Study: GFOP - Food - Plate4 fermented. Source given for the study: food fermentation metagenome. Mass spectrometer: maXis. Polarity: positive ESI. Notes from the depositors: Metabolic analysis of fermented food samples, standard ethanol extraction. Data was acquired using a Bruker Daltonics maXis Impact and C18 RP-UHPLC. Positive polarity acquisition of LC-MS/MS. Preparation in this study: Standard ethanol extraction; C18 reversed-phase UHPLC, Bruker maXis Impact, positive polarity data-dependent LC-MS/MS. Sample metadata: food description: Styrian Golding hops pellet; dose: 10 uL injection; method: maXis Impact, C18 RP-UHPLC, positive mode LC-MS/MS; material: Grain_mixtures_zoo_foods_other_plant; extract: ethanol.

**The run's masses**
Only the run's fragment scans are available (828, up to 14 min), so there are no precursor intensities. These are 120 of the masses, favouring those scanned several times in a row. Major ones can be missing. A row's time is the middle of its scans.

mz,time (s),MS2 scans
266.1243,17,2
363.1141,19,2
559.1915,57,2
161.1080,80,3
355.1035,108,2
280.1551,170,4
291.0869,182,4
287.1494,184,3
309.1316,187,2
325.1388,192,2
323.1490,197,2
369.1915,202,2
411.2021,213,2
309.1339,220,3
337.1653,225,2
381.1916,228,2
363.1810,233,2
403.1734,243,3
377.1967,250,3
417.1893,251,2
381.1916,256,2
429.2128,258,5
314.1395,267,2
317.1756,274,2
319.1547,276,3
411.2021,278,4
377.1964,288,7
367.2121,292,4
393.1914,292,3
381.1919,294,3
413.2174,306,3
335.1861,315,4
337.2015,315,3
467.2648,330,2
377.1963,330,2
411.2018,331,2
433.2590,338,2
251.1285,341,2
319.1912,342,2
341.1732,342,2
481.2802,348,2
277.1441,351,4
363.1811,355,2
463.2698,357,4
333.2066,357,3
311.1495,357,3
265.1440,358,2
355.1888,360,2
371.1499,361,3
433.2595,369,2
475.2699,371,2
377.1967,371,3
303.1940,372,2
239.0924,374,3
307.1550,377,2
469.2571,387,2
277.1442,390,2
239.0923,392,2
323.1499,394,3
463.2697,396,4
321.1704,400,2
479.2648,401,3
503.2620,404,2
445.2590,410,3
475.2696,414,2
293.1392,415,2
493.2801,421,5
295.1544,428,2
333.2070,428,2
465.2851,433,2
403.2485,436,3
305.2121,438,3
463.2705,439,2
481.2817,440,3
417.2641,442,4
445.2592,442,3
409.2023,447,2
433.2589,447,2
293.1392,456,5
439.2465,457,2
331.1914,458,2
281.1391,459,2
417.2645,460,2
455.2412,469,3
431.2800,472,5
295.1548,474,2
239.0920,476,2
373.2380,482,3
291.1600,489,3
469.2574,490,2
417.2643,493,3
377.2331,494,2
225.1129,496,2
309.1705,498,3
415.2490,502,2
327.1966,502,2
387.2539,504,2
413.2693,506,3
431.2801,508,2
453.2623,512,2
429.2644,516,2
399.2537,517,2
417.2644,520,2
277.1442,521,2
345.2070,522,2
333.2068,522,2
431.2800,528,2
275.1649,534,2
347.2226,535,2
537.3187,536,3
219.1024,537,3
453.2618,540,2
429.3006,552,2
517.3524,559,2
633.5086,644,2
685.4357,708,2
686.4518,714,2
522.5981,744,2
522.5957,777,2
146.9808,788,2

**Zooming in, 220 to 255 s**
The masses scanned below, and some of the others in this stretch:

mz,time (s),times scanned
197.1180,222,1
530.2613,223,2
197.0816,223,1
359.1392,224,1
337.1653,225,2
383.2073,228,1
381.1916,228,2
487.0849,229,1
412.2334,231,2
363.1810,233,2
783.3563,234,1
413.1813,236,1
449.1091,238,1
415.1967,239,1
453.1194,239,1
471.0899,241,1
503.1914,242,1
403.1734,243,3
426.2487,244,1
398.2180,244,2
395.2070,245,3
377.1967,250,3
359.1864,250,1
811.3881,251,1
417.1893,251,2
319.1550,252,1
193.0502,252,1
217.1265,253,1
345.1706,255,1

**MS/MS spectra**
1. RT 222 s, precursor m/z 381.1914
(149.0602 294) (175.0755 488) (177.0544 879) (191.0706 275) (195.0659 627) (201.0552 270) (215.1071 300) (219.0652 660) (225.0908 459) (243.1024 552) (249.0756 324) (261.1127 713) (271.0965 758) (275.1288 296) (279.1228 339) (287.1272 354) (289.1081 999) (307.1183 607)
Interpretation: Tentative composition C20H29O7+. Confidence 0.86.
Structure candidates for C20H28O7 [M+H]+, most likely first:
- C=C1C(=O)OC2C=C(C)C3(O)CC(O)C(C)(CC(OC(=O)C(C)CC)C12)O3, p=0.04
- CCC(C)C(=O)OC1C2=C(C)C(=O)OC2(O)CC23OC2CC(O)C(C)C13C, p=0.04
- C=C1C(=O)OC2C=C(CO)C(OC)CC3OC3(C)CC(OC(=O)C(C)C)C12, p=0.04
- none of these, p=0.88
Annotated peaks:
- m/z 307.1183 C16H19O6+ (C4H10O lost)
- m/z 279.1228 C15H19O5+ (C5H10O2 lost)
- m/z 275.1288 C16H19O4+ (C4H10O3 lost)
- m/z 261.1127 C15H17O4+ (C5H12O3 lost)
- m/z 219.0652 C12H11O4+ (C8H18O3 lost)
- m/z 215.1071 C14H15O2+ (C6H14O5 lost)
- m/z 201.0552 C12H9O3+
- m/z 195.0659 C10H11O4+ (C10H18O3 lost)
- m/z 191.0706 C11H11O3+ (C9H18O4 lost)
- m/z 175.0755 C11H11O2+
- m/z 149.0602 C9H9O2+

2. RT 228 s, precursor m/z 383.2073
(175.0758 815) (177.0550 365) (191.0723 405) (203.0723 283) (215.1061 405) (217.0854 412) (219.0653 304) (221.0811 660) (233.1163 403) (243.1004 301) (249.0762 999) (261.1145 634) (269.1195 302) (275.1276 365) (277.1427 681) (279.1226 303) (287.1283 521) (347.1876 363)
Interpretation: Likely formula C20H30O7 ([M+H]+, ion C20H31O7+).

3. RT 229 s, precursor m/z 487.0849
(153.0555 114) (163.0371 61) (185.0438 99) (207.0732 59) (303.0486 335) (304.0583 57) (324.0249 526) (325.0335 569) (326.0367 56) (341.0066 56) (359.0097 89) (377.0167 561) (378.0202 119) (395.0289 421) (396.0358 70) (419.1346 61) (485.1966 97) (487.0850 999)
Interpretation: Hyperoside, O=c1c(OC2OC(CO)C(O)C(O)C2O)c(-c2ccc(O)c(O)c2)oc2cc(O)cc(O)c12 or a close isomer (C21H20O12, [M+Na]+). Confidence 0.93. Class: Flavonoids.
Structure candidates for C21H20O12 [M+Na]+, most likely first:
- Hyperoside, O=c1c(OC2OC(CO)C(O)C(O)C2O)c(-c2ccc(O)c(O)c2)oc2cc(O)cc(O)c12, p=0.40
- Spiraeoside, O=c1c(O)c(-c2ccc(OC3OC(CO)C(O)C(O)C3O)c(O)c2)oc2cc(O)cc(O)c12, p=0.04
- none of these, p=0.56
Annotated peaks:
- m/z 487.0850 precursor
- m/z 396.0358 C16H12O12+•
- m/z 377.0167 C16H9O11+ (C5H11NaO lost)
- m/z 325.0335 C15H10NaO7+ (C6H10O5 lost)
- m/z 324.0249 C15H9NaO7+•
- m/z 303.0486 C13H12NaO7+ (C8H8O5 lost)
- m/z 185.0438 C6H10NaO5+
- m/z 163.0371 C7H8NaO3+
- m/z 153.0555 C8H9O3+

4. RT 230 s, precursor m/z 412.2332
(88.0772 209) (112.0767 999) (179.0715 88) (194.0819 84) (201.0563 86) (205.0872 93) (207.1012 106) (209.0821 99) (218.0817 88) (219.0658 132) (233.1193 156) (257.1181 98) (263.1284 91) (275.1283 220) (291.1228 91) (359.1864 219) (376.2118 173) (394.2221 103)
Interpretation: Precursor loses H2O to 394.2221, 2 H2O to 376.2118. By mass alone: 112.0767 C6H10NO+. No confident formula. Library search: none.

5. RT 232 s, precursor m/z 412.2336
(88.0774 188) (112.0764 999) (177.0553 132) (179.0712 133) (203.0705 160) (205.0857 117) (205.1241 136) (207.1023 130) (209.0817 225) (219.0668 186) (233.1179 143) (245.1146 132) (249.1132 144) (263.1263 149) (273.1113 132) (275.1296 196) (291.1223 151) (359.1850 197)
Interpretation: By mass alone: 112.0764 C6H10NO+. No confident formula. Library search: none.

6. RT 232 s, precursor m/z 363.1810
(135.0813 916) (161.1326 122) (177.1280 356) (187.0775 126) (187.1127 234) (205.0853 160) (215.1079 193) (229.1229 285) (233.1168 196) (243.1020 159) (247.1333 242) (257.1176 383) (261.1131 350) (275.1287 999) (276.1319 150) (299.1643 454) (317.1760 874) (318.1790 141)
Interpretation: Likely formula C20H26O6 ([M+H]+, ion C20H27O6+). Confidence 0.94.
Annotated peaks:
- m/z 317.1760 C19H25O4+ (CH2O2 lost)
- m/z 299.1643 C19H23O3+ (CH2O2 + H2O lost)
- m/z 275.1287 C16H19O4+ (C4H8O2 lost)
- m/z 261.1131 C15H17O4+ (C5H10O2 lost)
- m/z 257.1176 C16H17O3+ (C4H10O3 lost)
- m/z 247.1333 C15H19O3+ (C5H8O3 lost)
- m/z 243.1020 C15H15O3+ (C5H12O3 lost)
- m/z 229.1229 C15H17O2+ (C5H10O4 lost)
- m/z 215.1079 C14H15O2+ (C6H12O4 lost)
- m/z 187.1127 C13H15O+ (C7H12O5 lost)
- m/z 177.1280 C12H17O+ (C8H10O5 lost)
- m/z 161.1326 C12H17+
- m/z 135.0813 C9H11O+

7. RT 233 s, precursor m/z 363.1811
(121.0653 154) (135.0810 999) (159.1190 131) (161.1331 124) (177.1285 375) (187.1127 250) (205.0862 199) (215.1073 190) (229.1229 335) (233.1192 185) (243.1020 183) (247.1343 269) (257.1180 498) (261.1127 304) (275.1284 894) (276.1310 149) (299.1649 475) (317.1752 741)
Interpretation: Likely formula C20H26O6 ([M+H]+, ion C20H27O6+). Confidence 0.94.
Annotated peaks:
- m/z 317.1752 C19H25O4+ (CH2O2 lost)
- m/z 299.1649 C19H23O3+ (CH2O2 + H2O lost)
- m/z 275.1284 C16H19O4+ (C4H8O2 lost)
- m/z 261.1127 C15H17O4+ (C5H10O2 lost)
- m/z 257.1180 C16H17O3+ (C4H10O3 lost)
- m/z 247.1343 C15H19O3+ (C5H8O3 lost)
- m/z 243.1020 C15H15O3+ (C5H12O3 lost)
- m/z 233.1192 C14H17O3+ (C6H10O3 lost)
- m/z 229.1229 C15H17O2+ (C5H10O4 lost)
- m/z 215.1073 C14H15O2+ (C6H12O4 lost)
- m/z 205.0862 C12H13O3+ (C8H14O3 lost)
- m/z 187.1127 C13H15O+ (C7H12O5 lost)
- m/z 177.1285 C12H17O+ (C8H10O5 lost)
- m/z 161.1331 C12H17+
- m/z 135.0810 C9H11O+
- m/z 121.0653 C8H9O+

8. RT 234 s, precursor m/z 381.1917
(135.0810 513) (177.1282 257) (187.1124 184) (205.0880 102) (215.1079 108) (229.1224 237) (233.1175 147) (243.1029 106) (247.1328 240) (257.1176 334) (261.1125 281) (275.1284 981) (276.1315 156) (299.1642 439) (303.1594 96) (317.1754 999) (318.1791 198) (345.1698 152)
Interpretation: Likely formula C20H28O7 ([M+H]+, ion C20H29O7+). Confidence 0.87. Class: Prenol lipids.
Annotated peaks:
- m/z 345.1698 C20H25O5+ (2 H2O lost)
- m/z 317.1754 C19H25O4+ (CH2O2 + H2O lost)
- m/z 303.1594 C18H23O4+ (C2H6O3 lost)
- m/z 299.1642 C19H23O3+
- m/z 275.1284 C16H19O4+ (C4H10O3 lost)
- m/z 261.1125 C15H17O4+ (C5H12O3 lost)
- m/z 247.1328 C15H19O3+ (C5H10O4 lost)
- m/z 233.1175 C14H17O3+ (C6H12O4 lost)
- m/z 229.1224 C15H17O2+ (C5H12O5 lost)
- m/z 215.1079 C14H15O2+ (C6H14O5 lost)
- m/z 205.0880 C12H13O3+ (C8H16O4 lost)
- m/z 187.1124 C13H15O+ (C7H14O6 lost)
- m/z 177.1282 C12H17O+
- m/z 135.0810 C9H11O+

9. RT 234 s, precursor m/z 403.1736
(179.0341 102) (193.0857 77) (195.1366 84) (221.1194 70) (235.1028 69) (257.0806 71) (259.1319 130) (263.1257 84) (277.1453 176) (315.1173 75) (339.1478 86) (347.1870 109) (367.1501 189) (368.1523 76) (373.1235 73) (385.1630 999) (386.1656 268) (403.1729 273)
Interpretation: Likely formula C20H28O7 ([M+Na]+, ion C20H28NaO7+). Confidence 0.75.
Annotated peaks:
- m/z 403.1729 precursor
- m/z 385.1630 C20H26NaO6+ (H2O lost)
- m/z 277.1453 C16H21O4+ (C4H7NaO3 lost)
- m/z 263.1257 C13H20NaO4+ (C7H8O3 lost)
- m/z 259.1319 C14H20NaO3+ (C6H8O4 lost)
- m/z 257.0806 C13H14NaO4+ (C7H14O3 lost)
- m/z 221.1194 C13H17O3+ (C7H11NaO4 lost)
- m/z 195.1366 C10H20NaO2+
- m/z 179.0341 C9H7O4+

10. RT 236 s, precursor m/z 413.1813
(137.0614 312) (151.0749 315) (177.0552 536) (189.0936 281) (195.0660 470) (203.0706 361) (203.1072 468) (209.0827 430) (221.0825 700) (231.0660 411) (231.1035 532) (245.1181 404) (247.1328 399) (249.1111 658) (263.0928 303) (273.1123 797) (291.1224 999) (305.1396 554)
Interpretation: Tentative composition C20H29O9+.

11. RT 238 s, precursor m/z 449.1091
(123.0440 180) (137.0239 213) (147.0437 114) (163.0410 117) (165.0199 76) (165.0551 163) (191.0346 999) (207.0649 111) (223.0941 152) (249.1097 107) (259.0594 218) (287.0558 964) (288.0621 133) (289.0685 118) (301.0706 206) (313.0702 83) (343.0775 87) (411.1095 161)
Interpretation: The ion is C21H21O11+. Confidence 0.99.
Annotated peaks:
- m/z 301.0706 C16H13O6+ (C5H8O5 lost)
- m/z 287.0558 C15H11O6+ (C6H10O5 lost)
- m/z 191.0346 C10H7O4+
- m/z 165.0551 C9H9O3+
- m/z 165.0199 C8H5O4+
- m/z 137.0239 C7H5O3+
- m/z 123.0440 C7H7O2+

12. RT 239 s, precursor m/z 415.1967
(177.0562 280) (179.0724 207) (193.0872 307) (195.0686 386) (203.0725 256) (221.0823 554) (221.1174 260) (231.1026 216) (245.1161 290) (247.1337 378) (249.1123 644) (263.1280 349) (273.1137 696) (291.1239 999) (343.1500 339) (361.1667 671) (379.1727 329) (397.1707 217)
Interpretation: Precursor loses 3 H2O to 361.1667. No confident formula. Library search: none.

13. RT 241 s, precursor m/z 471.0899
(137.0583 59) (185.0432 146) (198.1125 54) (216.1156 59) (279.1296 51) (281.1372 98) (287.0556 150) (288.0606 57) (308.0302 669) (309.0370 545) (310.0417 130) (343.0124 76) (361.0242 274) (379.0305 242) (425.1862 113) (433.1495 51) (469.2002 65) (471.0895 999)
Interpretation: Likely Kaempferol-3-O-glucoside, O=c1c(OC2OC(CO)C(O)C(O)C2O)c(-c2ccc(O)cc2)oc2cc(O)cc(O)c12 or a close isomer (C21H20O11, [M+Na]+). Confidence 0.74. Class: Flavonoids.
Structure candidates for C21H20O11 [M+Na]+, most likely first:
- Kaempferol-3-O-glucoside, O=c1c(OC2OC(CO)C(O)C(O)C2O)c(-c2ccc(O)cc2)oc2cc(O)cc(O)c12, p=0.38
- O=c1cc2oc(-c3ccc(O)c(O)c3)c(OC3OC(CO)C(O)C(O)C3O)cc-2c(O)c1, p=0.09
- O=c1c(OCC2OC(O)C(O)C(O)C2O)c(-c2ccc(O)cc2)oc2cc(O)cc(O)c12, p=0.05
- none of these, p=0.48
Annotated peaks:
- m/z 471.0895 precursor
- m/z 309.0370 C15H10NaO6+ (C6H10O5 lost)
- m/z 308.0302 C15H9NaO6+•
- m/z 287.0556 C15H11O6+ (C6H9NaO5 lost)
- m/z 185.0432 C6H10NaO5+
- m/z 137.0583 C6H10NaO2+

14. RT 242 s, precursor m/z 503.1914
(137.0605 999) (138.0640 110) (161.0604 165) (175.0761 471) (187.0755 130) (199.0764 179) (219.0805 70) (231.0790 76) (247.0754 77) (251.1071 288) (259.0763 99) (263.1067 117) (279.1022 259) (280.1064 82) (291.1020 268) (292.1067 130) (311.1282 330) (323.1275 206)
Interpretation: [M+H-H2O]+ of Dehydrodiconiferyl alcohol 4-O-beta-D-glucopyranoside (C26H32O11); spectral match. COc1cc(C2Oc3c(OC)cc(C=CCO)cc3C2CO)ccc1OC1OC(CO)C(O)C(O)C1O No standard was run, so an isomer is possible. Compound class: Phenylpropanoids and polyketides / 2-arylbenzofuran flavonoids.
Annotated peaks:
- m/z 311.1282 C19H19O4+ (C7H12O6 lost)
- m/z 291.1020 C19H15O3+
- m/z 279.1022 C18H15O3+
- m/z 263.1067 C18H15O2+
- m/z 259.0763 C18H11O2+
- m/z 251.1071 C17H15O2+
- m/z 247.0754 C17H11O2+
- m/z 219.0805 C16H11O+
- m/z 199.0764 C13H11O2+
- m/z 187.0755 C12H11O2+
- m/z 175.0761 C11H11O2+
- m/z 161.0604 C10H9O2+
- m/z 137.0605 C8H9O2+

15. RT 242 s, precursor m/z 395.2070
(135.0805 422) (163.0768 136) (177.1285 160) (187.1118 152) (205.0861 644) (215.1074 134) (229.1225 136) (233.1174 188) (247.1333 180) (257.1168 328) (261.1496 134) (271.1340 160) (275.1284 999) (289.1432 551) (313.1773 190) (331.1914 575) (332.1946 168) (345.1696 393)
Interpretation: Likely formula C21H30O7 ([M+H]+, ion C21H31O7+). Confidence 0.93.
Annotated peaks:
- m/z 345.1696 C20H25O5+
- m/z 331.1914 C20H27O4+ (CH2O2 + H2O lost)
- m/z 275.1284 C16H19O4+ (C5H12O3 lost)
- m/z 261.1496 C16H21O3+ (C5H10O4 lost)
- m/z 247.1333 C15H19O3+ (C6H12O4 lost)
- m/z 233.1174 C14H17O3+ (C7H14O4 lost)
- m/z 229.1225 C15H17O2+ (C6H14O5 lost)
- m/z 215.1074 C14H15O2+ (C7H16O5 lost)
- m/z 205.0861 C12H13O3+ (C9H18O4 lost)
- m/z 187.1118 C13H15O+
- m/z 177.1285 C12H17O+
- m/z 163.0768 C10H11O2+
- m/z 135.0805 C9H11O+

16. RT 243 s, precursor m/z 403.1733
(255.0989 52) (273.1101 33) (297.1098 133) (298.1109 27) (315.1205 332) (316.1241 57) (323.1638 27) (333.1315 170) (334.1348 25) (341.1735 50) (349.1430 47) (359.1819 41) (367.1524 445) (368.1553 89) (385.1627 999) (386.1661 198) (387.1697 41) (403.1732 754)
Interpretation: Tentative composition C20H28NaO7+. Confidence 0.70.
Annotated peaks:
- m/z 403.1732 precursor
- m/z 385.1627 C20H26NaO6+ (H2O lost)
- m/z 341.1735 C19H26NaO4+ (CH2O3 lost)
- m/z 333.1315 C16H22NaO6+ (C4H6O lost)
- m/z 315.1205 C16H20NaO5+ (C4H8O2 lost)
- m/z 297.1098 C16H18NaO4+ (C4H10O3 lost)

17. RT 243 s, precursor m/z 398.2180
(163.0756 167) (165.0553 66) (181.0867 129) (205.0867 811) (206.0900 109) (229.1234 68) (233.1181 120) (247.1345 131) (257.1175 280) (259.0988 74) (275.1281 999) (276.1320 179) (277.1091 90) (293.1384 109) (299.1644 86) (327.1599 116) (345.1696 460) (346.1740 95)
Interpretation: Comes out with scan 9, and the two masses fit one molecule, C20H28O7, as [M+Na]+ there and [M+NH4]+ here. The ion is then C20H32NO7+.
Annotated peaks:
- m/z 345.1696 C20H25O5+ (2 H2O + NH3 lost)
- m/z 327.1599 C20H23O4+
- m/z 299.1644 C19H23O3+
- m/z 293.1384 C16H21O5+ (C4H11NO2 lost)
- m/z 247.1345 C15H19O3+ (C5H13NO4 lost)
- m/z 233.1181 C14H17O3+ (C6H15NO4 lost)
- m/z 205.0867 C12H13O3+ (C8H19NO4 lost)
- m/z 181.0867 C10H13O3+
- m/z 165.0553 C9H9O3+
- m/z 163.0756 C10H11O2+

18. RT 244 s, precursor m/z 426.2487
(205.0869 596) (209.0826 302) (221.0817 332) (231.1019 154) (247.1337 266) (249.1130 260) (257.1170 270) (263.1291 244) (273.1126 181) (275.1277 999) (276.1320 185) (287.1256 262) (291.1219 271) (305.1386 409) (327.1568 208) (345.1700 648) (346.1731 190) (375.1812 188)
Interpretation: Tentative composition C22H36NO7+.

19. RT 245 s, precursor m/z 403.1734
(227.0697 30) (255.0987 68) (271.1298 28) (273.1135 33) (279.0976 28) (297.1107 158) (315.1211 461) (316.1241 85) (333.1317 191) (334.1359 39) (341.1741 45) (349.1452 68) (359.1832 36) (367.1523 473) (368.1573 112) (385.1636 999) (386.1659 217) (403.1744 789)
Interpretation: Tentative composition C20H28NaO7+. Confidence 0.70.
Annotated peaks:
- m/z 403.1744 precursor
- m/z 385.1636 C20H26NaO6+ (H2O lost)
- m/z 341.1741 C19H26NaO4+ (CH2O3 lost)
- m/z 333.1317 C16H22NaO6+ (C4H6O lost)
- m/z 315.1211 C16H20NaO5+ (C4H8O2 lost)
- m/z 297.1107 C16H18NaO4+ (C4H10O3 lost)

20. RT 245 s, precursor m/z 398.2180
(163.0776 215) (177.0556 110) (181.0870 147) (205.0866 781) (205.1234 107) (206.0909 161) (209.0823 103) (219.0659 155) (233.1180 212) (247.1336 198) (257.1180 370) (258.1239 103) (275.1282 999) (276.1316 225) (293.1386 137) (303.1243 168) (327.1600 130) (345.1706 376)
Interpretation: Elutes with scan 9, and together they fit one molecule, C20H28O7, as [M+Na]+ there and [M+NH4]+ here. The ion is then C20H32NO7+.
Annotated peaks:
- m/z 345.1706 C20H25O5+ (2 H2O + NH3 lost)
- m/z 327.1600 C20H23O4+
- m/z 303.1243 C17H19O5+
- m/z 293.1386 C16H21O5+ (C4H11NO2 lost)
- m/z 247.1336 C15H19O3+ (C5H13NO4 lost)
- m/z 233.1180 C14H17O3+ (C6H15NO4 lost)
- m/z 209.0823 C11H13O4+ (C9H19NO3 lost)
- m/z 205.1234 C13H17O2+ (C7H15NO5 lost)
- m/z 205.0866 C12H13O3+ (C8H19NO4 lost)
- m/z 181.0870 C10H13O3+
- m/z 177.0556 C10H9O3+

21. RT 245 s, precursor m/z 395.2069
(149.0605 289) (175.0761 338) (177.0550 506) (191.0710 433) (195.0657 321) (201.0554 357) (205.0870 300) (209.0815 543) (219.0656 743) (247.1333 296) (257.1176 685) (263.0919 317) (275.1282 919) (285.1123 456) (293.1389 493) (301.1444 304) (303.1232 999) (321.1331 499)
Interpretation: Likely formula C21H30O7 ([M+H]+, ion C21H31O7+). Confidence 0.96.
Annotated peaks:
- m/z 321.1331 C17H21O6+ (C4H10O lost)
- m/z 301.1444 C18H21O4+
- m/z 293.1389 C16H21O5+ (C5H10O2 lost)
- m/z 275.1282 C16H19O4+ (C5H12O3 lost)
- m/z 263.0919 C14H15O5+ (C7H16O2 lost)
- m/z 247.1333 C15H19O3+ (C6H12O4 lost)
- m/z 219.0656 C12H11O4+ (C9H20O3 lost)
- m/z 209.0815 C11H13O4+ (C10H18O3 lost)
- m/z 205.0870 C12H13O3+ (C9H18O4 lost)
- m/z 201.0554 C12H9O3+
- m/z 195.0657 C10H11O4+
- m/z 191.0710 C11H11O3+
- m/z 177.0550 C10H9O3+
- m/z 175.0761 C11H11O2+
- m/z 149.0605 C9H9O2+

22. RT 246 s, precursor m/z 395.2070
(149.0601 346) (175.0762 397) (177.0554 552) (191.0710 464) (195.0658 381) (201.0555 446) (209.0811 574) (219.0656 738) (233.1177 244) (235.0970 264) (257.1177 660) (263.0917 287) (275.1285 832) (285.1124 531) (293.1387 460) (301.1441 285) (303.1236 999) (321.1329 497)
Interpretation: Likely formula C21H30O7 ([M+H]+, ion C21H31O7+). Confidence 0.96.
Annotated peaks:
- m/z 301.1441 C18H21O4+
- m/z 293.1387 C16H21O5+ (C5H10O2 lost)
- m/z 275.1285 C16H19O4+ (C5H12O3 lost)
- m/z 263.0917 C14H15O5+ (C7H16O2 lost)
- m/z 235.0970 C13H15O4+ (C8H16O3 lost)
- m/z 233.1177 C14H17O3+ (C7H14O4 lost)
- m/z 219.0656 C12H11O4+ (C9H20O3 lost)
- m/z 209.0811 C11H13O4+ (C10H18O3 lost)
- m/z 201.0555 C12H9O3+
- m/z 195.0658 C10H11O4+
- m/z 191.0710 C11H11O3+
- m/z 177.0554 C10H9O3+
- m/z 175.0762 C11H11O2+
- m/z 149.0601 C9H9O2+

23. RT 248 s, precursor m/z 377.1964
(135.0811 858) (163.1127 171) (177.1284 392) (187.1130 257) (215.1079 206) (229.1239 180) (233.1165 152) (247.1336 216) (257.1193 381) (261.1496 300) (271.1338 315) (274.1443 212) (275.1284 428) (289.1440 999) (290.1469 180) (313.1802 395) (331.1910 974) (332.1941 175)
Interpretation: The ion is C21H29O6+. Confidence 1.00.
Annotated peaks:
- m/z 331.1910 C20H27O4+ (CH2O2 lost)
- m/z 313.1802 C20H25O3+ (CH2O2 + H2O lost)
- m/z 289.1440 C17H21O4+ (C4H8O2 lost)
- m/z 275.1284 C16H19O4+ (C5H10O2 lost)
- m/z 271.1338 C17H19O3+ (C4H10O3 lost)
- m/z 261.1496 C16H21O3+ (C5H8O3 lost)
- m/z 257.1193 C16H17O3+ (C5H12O3 lost)
- m/z 247.1336 C15H19O3+ (C6H10O3 lost)
- m/z 229.1239 C15H17O2+ (C6H12O4 lost)
- m/z 215.1079 C14H15O2+ (C7H14O4 lost)
- m/z 187.1130 C13H15O+ (C8H14O5 lost)
- m/z 177.1284 C12H17O+
- m/z 163.1127 C11H15O+
- m/z 135.0811 C9H11O+

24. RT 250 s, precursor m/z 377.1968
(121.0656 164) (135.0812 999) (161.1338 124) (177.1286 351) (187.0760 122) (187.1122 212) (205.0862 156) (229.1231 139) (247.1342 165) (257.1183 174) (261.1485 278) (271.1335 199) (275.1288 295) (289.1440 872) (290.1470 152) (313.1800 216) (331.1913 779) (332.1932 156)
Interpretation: The ion is C21H29O6+. Confidence 1.00.
Annotated peaks:
- m/z 331.1913 C20H27O4+ (CH2O2 lost)
- m/z 313.1800 C20H25O3+ (CH2O2 + H2O lost)
- m/z 289.1440 C17H21O4+ (C4H8O2 lost)
- m/z 275.1288 C16H19O4+ (C5H10O2 lost)
- m/z 271.1335 C17H19O3+ (C4H10O3 lost)
- m/z 261.1485 C16H21O3+ (C5H8O3 lost)
- m/z 257.1183 C16H17O3+ (C5H12O3 lost)
- m/z 247.1342 C15H19O3+ (C6H10O3 lost)
- m/z 229.1231 C15H17O2+ (C6H12O4 lost)
- m/z 205.0862 C12H13O3+ (C9H16O3 lost)
- m/z 187.1122 C13H15O+ (C8H14O5 lost)
- m/z 187.0760 C12H11O2+ (C9H18O4 lost)
- m/z 177.1286 C12H17O+
- m/z 161.1338 C12H17+
- m/z 135.0812 C9H11O+
- m/z 121.0656 C8H9O+

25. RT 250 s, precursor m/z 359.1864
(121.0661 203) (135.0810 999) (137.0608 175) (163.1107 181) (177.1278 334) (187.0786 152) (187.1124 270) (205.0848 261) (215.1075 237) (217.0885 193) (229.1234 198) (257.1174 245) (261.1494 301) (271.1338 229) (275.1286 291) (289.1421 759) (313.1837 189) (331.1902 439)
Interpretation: The ion is C21H27O5+. Confidence 0.99.
Structure candidates for C21H26O5 [M+H]+, most likely first:
- prednisone, CC12C=CC(=O)C=C1CCC1C2C(=O)CC2(C)C1CCC2(O)C(=O)CO, p=0.10
- none of these, p=0.90
Annotated peaks:
- m/z 275.1286 C16H19O4+ (C5H8O lost)
- m/z 271.1338 C17H19O3+ (C4H8O2 lost)
- m/z 261.1494 C16H21O3+ (C5H6O2 lost)
- m/z 257.1174 C16H17O3+ (C5H10O2 lost)
- m/z 229.1234 C15H17O2+ (C6H10O3 lost)
- m/z 215.1075 C14H15O2+ (C7H12O3 lost)
- m/z 187.1124 C13H15O+ (C8H12O4 lost)
- m/z 177.1278 C12H17O+ (C9H10O4 lost)
- m/z 137.0608 C8H9O2+
- m/z 135.0810 C9H11O+
- m/z 121.0661 C8H9O+

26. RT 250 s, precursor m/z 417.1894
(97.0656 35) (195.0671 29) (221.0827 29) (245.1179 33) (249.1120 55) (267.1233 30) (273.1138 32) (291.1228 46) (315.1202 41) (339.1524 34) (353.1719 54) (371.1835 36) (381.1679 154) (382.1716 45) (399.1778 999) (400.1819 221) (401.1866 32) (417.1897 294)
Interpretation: Likely formula C21H30O7 ([M+Na]+, ion C21H30NaO7+). Confidence 0.72.
Annotated peaks:
- m/z 417.1897 precursor
- m/z 399.1778 C21H28NaO6+ (H2O lost)
- m/z 315.1202 C16H20NaO5+ (C5H10O2 lost)
- m/z 249.1120 C12H18NaO4+ (C9H12O3 lost)

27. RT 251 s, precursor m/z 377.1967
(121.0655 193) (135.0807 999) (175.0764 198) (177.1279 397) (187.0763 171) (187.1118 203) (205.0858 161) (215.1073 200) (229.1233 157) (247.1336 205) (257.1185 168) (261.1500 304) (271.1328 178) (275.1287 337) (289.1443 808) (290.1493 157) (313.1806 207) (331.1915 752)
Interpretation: Likely formula C21H28O6 ([M+H]+, ion C21H29O6+). Confidence 0.99.
Annotated peaks:
- m/z 331.1915 C20H27O4+ (CH2O2 lost)
- m/z 313.1806 C20H25O3+ (CH2O2 + H2O lost)
- m/z 289.1443 C17H21O4+ (C4H8O2 lost)
- m/z 275.1287 C16H19O4+ (C5H10O2 lost)
- m/z 271.1328 C17H19O3+ (C4H10O3 lost)
- m/z 261.1500 C16H21O3+ (C5H8O3 lost)
- m/z 257.1185 C16H17O3+ (C5H12O3 lost)
- m/z 247.1336 C15H19O3+ (C6H10O3 lost)
- m/z 229.1233 C15H17O2+ (C6H12O4 lost)
- m/z 215.1073 C14H15O2+ (C7H14O4 lost)
- m/z 187.1118 C13H15O+ (C8H14O5 lost)
- m/z 187.0763 C12H11O2+ (C9H18O4 lost)
- m/z 177.1279 C12H17O+
- m/z 175.0764 C11H11O2+
- m/z 135.0807 C9H11O+
- m/z 121.0655 C8H9O+

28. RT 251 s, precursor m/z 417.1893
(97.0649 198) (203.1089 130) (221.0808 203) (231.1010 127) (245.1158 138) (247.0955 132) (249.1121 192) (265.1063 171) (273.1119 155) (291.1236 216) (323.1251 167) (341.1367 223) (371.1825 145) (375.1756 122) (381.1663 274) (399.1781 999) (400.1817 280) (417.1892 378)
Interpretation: Tentative composition C21H30NaO7+. Confidence 0.82.
Annotated peaks:
- m/z 417.1892 precursor
- m/z 399.1781 C21H28NaO6+ (H2O lost)
- m/z 341.1367 C18H22NaO5+ (C3H8O2 lost)
- m/z 291.1236 C16H19O5+ (C5H11NaO2 lost)
- m/z 273.1119 C14H18NaO4+ (C7H12O3 lost)
- m/z 265.1063 C12H18NaO5+ (C9H12O2 lost)
- m/z 247.0955 C12H16NaO4+ (C9H14O3 lost)
- m/z 245.1158 C13H18NaO3+ (C8H12O4 lost)
- m/z 231.1010 C12H16NaO3+ (C9H14O4 lost)
- m/z 221.0808 C12H13O4+ (C9H17NaO3 lost)
- m/z 97.0649 C6H9O+

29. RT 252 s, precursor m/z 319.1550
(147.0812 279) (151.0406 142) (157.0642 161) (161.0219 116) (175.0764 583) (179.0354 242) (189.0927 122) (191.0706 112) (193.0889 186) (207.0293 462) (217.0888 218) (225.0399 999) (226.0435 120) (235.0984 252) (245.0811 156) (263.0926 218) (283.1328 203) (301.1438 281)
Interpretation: The ion is C18H23O5+. Confidence 0.97.
Annotated peaks:
- m/z 301.1438 C18H21O4+ (H2O lost)
- m/z 283.1328 C18H19O3+ (2 H2O lost)
- m/z 263.0926 C14H15O5+ (C4H8 lost)
- m/z 245.0811 C14H13O4+ (C4H10O lost)
- m/z 235.0984 C13H15O4+ (C5H8O lost)
- m/z 207.0293 C10H7O5+ (C8H16 lost)
- m/z 191.0706 C11H11O3+ (C7H12O2 lost)
- m/z 189.0927 C12H13O2+ (C6H10O3 lost)
- m/z 179.0354 C9H7O4+ (C9H16O lost)
- m/z 175.0764 C11H11O2+ (C7H12O3 lost)
- m/z 151.0406 C8H7O3+ (C10H16O2 lost)
- m/z 147.0812 C10H11O+ (C8H12O4 lost)

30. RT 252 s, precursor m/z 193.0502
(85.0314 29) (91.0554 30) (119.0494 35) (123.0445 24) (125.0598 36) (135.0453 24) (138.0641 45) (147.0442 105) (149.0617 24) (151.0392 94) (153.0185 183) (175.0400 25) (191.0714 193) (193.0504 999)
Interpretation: The ion is C10H9O4+. Confidence 1.00. Class: Benzopyrans.
Annotated peaks:
- m/z 193.0504 precursor
- m/z 175.0400 C10H7O3+ (H2O lost)
- m/z 153.0185 C7H5O4+ (C3H4 lost)
- m/z 151.0392 C8H7O3+ (C2H2O lost)
- m/z 147.0442 C9H7O2+ (CH2O2 lost)
- m/z 135.0453 C8H7O2+ (C2H2O2 lost)
- m/z 123.0445 C7H7O2+ (C3H2O2 lost)
- m/z 119.0494 C8H7O+ (C2H2O3 lost)
- m/z 91.0554 C7H7+ (C3H2O4 lost)

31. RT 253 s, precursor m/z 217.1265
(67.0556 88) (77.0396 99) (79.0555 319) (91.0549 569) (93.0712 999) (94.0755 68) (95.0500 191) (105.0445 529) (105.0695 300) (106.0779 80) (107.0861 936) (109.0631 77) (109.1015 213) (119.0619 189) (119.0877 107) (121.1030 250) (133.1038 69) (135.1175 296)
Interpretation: By mass alone: 109.1015 C8H13+. Ranked ion formulas (unconfirmed): C11H21O2S+, score 0.21. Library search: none.

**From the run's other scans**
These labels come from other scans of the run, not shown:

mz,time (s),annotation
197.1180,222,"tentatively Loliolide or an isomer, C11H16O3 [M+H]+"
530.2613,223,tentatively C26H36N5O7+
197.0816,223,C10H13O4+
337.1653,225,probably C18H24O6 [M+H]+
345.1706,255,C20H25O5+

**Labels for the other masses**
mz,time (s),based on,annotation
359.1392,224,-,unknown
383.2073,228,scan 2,probably C20H30O7 [M+H]+
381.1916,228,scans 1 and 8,probably C20H28O7 [M+H]+
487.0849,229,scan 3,"Hyperoside or an isomer, C21H20O12 [M+Na]+"
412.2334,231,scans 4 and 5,unknown
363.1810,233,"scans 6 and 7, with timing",probably [M+H-H2O]+ of the molecule that gives 381.1916 (C20H28O7)
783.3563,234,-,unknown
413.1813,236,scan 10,tentatively C20H29O9+
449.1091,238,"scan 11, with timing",probably [M+H]+ of the molecule that gives 471.0899 (likely Kaempferol-3-O-glucoside or an isomer)
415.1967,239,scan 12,unknown
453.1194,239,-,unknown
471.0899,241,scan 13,"likely Kaempferol-3-O-glucoside or an isomer, C21H20O11 [M+Na]+"
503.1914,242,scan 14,"putatively Dehydrodiconiferyl alcohol 4-O-beta-D-glucopyranoside or an isomer, C26H32O11 [M+H-H2O]+"
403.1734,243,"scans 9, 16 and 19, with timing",probably [M+Na]+ of the molecule that gives 398.2180 (C20H28O7)
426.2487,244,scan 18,tentatively C22H36NO7+
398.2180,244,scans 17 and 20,probably C20H28O7 [M+NH4]+
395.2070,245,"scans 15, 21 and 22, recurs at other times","probably C21H30O7 [M+H]+ (perhaps background, or a peak's tail)"
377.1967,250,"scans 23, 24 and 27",probably C21H28O6 [M+H]+
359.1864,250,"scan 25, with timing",probably [M+H-H2O]+ of the molecule that gives 377.1967 (C21H28O6)
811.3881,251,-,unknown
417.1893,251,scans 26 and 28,probably C21H30O7 [M+Na]+
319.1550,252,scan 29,C18H23O5+
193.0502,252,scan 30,C10H9O4+
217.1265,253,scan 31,unknown

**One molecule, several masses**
- At 228 s, 2 masses probably come from one molecule, C20H28O7: 381.1916 [M+H]+ and 363.1810 [M+H-H2O]+.
- At 241 s, 2 masses probably come from one molecule, likely Kaempferol-3-O-glucoside or an isomer (C21H20O11): 471.0899 [M+Na]+ and 449.1091 [M+H]+.
- At 244 s, 2 masses probably come from one molecule, C20H28O7: 398.2180 [M+NH4]+ and 403.1734 [M+Na]+.
- At 250 s, 2 masses probably come from one molecule, C21H28O6: 377.1967 [M+H]+ and 359.1864 [M+H-H2O]+.